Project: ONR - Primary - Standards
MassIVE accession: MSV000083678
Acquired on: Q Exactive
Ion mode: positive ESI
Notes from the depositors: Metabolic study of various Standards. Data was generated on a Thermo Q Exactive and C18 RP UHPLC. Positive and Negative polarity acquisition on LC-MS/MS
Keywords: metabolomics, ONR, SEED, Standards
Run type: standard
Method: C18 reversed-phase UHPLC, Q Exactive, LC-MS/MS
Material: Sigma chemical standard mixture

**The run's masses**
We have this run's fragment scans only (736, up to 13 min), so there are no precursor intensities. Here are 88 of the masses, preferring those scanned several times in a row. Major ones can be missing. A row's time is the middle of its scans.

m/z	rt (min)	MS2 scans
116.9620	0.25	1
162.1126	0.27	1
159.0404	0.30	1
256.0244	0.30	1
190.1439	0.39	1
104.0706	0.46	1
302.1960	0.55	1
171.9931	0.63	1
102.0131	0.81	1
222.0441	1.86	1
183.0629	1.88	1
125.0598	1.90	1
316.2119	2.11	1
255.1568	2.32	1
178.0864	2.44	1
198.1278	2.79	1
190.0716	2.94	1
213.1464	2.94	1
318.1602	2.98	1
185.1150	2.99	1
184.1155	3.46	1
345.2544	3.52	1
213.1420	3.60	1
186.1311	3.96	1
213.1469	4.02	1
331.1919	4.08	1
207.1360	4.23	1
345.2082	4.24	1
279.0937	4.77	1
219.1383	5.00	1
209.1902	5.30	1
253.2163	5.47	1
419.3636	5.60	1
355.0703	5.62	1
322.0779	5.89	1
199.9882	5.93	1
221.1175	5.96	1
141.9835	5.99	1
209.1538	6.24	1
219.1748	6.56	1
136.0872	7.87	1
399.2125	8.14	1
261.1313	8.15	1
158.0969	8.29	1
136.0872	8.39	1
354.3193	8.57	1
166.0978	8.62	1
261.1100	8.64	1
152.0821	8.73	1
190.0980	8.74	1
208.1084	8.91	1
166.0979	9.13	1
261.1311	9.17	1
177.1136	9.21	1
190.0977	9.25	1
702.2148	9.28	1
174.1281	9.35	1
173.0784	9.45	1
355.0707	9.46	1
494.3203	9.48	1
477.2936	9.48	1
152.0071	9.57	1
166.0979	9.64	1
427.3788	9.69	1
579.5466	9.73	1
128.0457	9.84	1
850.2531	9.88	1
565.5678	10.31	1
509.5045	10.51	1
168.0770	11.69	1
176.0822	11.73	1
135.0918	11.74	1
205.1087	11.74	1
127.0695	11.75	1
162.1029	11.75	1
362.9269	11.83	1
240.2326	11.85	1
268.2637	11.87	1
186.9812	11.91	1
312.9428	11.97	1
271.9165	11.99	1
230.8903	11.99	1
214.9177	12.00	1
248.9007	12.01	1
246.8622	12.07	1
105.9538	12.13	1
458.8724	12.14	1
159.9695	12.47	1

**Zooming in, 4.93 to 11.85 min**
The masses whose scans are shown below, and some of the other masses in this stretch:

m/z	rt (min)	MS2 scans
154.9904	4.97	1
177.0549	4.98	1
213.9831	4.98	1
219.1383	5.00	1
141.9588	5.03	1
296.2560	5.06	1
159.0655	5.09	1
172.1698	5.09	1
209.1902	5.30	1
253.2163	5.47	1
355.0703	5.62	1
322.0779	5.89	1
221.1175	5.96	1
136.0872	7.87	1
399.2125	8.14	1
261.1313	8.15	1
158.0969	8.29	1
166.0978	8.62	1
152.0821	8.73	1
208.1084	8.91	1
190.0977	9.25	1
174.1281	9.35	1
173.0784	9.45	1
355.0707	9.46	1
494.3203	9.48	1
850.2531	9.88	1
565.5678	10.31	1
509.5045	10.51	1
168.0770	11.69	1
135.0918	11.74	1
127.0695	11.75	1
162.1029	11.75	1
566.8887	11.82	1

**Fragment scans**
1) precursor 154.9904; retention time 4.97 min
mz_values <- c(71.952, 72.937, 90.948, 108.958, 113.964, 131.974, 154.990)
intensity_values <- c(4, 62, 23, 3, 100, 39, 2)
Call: Likely inorganic or metal-containing ion.

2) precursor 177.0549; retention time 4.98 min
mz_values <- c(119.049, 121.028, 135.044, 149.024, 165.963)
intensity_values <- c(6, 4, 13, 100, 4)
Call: The ion is C10H9O3+.
Peak assignments:
- m/z 149.024 C8H5O3+ loss of C2H4
- m/z 135.044 C8H7O2+ loss of C2H2O
- m/z 121.028 C7H5O2+ loss of C3H4O
- m/z 119.049 C8H7O+ loss of C2H2O2

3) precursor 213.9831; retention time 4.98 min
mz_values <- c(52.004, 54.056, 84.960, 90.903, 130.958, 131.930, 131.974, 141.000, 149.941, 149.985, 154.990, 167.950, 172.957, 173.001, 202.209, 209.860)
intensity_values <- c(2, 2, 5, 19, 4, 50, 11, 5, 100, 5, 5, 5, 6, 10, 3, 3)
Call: Likely inorganic or metal-containing ion.

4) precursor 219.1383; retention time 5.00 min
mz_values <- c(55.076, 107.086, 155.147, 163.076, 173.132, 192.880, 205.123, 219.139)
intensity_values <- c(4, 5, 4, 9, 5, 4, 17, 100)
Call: The ion is C14H19O2+.
Peak assignments:
- m/z 219.139 C14H19O2+ precursor
- m/z 205.123 C13H17O2+ loss of CH2
- m/z 173.132 C13H17+ loss of CH2O2
- m/z 163.076 C10H11O2+ loss of C4H8
- m/z 107.086 C8H11+ loss of C6H8O2

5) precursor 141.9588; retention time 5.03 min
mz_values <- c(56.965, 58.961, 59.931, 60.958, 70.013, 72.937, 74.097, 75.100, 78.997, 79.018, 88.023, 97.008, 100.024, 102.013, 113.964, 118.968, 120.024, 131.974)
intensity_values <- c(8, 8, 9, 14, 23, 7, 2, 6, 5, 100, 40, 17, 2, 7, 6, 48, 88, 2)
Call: Likely inorganic or metal-containing ion. This scan alone may not settle the call.

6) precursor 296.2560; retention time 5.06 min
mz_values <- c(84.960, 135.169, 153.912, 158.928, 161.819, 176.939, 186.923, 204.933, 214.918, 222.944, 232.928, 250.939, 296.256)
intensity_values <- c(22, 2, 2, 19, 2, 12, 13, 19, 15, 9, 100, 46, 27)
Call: Likely inorganic or metal-containing ion.

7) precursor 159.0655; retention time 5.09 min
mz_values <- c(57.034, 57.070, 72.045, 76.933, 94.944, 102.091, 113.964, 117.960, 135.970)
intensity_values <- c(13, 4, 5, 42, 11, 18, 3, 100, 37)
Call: Likely inorganic or metal-containing ion. This scan alone may not settle the call.

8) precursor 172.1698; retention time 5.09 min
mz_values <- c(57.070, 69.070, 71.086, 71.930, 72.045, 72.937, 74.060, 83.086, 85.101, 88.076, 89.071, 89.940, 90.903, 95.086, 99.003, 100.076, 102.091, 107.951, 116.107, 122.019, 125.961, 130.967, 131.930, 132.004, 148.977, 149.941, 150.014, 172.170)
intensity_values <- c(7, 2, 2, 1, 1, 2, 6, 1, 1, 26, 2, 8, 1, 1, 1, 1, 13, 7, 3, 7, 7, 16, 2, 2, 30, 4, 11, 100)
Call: Ion C10H22NO+, likely [M+H]+ of C10H21NO; structure open.

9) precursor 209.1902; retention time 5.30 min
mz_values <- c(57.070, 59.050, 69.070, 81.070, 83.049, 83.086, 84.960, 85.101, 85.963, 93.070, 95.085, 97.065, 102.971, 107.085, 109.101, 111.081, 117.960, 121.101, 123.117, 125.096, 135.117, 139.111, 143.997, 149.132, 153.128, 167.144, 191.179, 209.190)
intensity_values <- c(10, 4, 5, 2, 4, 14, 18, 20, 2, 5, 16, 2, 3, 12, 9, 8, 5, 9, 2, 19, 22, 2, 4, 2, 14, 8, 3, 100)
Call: The ion is C14H25O+.
Peak assignments:
- m/z 209.190 C14H25O+ precursor
- m/z 191.179 C14H23+ loss of H2O
- m/z 167.144 C11H19O+ loss of C3H6
- m/z 153.128 C10H17O+ loss of C4H8
- m/z 149.132 C11H17+ loss of C3H8O
- m/z 139.111 C9H15O+ loss of C5H10
- m/z 135.117 C10H15+ loss of C4H10O
- m/z 125.096 C8H13O+ loss of C6H12
- m/z 123.117 C9H15+ loss of C5H10O
- m/z 121.101 C9H13+ loss of C5H12O
- m/z 111.081 C7H11O+ loss of C7H14
- m/z 109.101 C8H13+ loss of C6H12O
- m/z 107.085 C8H11+ loss of C6H14O
- m/z 97.065 C6H9O+ loss of C8H16
- m/z 95.085 C7H11+ loss of C7H14O
- m/z 93.070 C7H9+ loss of C7H16O
- m/z 85.101 C6H13+ loss of C8H12O
- m/z 83.086 C6H11+ loss of C8H14O
- m/z 83.049 C5H7O+ loss of C9H18
- m/z 81.070 C6H9+ loss of C8H16O
- m/z 69.070 C5H9+ loss of C9H16O
- m/z 59.050 C3H7O+ loss of C11H18
- m/z 57.070 C4H9+ loss of C10H16O

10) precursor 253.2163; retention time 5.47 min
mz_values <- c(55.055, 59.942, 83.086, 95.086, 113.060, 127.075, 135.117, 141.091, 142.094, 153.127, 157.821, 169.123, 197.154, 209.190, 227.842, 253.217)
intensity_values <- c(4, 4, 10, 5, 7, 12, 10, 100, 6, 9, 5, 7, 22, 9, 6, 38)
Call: The ion is C16H29O2+.
Peak assignments:
- m/z 253.217 C16H29O2+ precursor
- m/z 209.190 C14H25O+ loss of C2H4O
- m/z 197.154 C12H21O2+ loss of C4H8
- m/z 169.123 C10H17O2+ loss of C6H12
- m/z 153.127 C10H17O+ loss of C6H12O
- m/z 141.091 C8H13O2+ loss of C8H16
- m/z 135.117 C10H15+ loss of C6H14O2
- m/z 127.075 C7H11O2+ loss of C9H18
- m/z 113.060 C6H9O2+ loss of C10H20
- m/z 95.086 C7H11+ loss of C9H18O2
- m/z 83.086 C6H11+ loss of C10H18O2
- m/z 55.055 C4H7+ loss of C12H22O2

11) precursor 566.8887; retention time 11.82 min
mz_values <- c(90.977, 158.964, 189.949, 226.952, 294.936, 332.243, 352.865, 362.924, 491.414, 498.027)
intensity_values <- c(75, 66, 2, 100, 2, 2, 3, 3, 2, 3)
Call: Likely salt cluster ion.

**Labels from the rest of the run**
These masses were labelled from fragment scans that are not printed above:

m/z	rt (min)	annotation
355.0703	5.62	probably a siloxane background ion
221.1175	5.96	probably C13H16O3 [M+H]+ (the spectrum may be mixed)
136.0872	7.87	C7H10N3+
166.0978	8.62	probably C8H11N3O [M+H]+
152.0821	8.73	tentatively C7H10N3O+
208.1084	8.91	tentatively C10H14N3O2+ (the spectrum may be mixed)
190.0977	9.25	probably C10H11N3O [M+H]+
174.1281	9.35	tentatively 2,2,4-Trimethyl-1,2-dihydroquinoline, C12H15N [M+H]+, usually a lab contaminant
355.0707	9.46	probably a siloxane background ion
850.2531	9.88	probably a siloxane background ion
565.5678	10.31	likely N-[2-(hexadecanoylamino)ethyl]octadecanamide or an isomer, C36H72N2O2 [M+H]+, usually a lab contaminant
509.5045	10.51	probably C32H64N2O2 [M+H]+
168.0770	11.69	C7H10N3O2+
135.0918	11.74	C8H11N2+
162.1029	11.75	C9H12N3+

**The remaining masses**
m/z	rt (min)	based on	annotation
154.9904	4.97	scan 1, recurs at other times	probably an inorganic or metal-containing ion (perhaps background, or a peak's tail)
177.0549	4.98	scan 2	C10H9O3+
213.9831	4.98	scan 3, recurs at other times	probably an inorganic or metal-containing ion (perhaps background, or a peak's tail)
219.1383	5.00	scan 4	C14H19O2+
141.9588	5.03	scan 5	probably an inorganic or metal-containing ion
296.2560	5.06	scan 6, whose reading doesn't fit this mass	unassigned
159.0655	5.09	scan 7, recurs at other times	probably an inorganic or metal-containing ion (perhaps background, or a peak's tail)
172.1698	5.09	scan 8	probably C10H21NO [M+H]+
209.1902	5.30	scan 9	C14H25O+
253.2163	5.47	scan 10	C16H29O2+
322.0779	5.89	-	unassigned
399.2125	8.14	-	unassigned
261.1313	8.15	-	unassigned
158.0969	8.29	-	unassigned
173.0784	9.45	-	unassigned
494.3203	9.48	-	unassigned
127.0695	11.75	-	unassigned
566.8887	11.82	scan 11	probably a salt cluster ion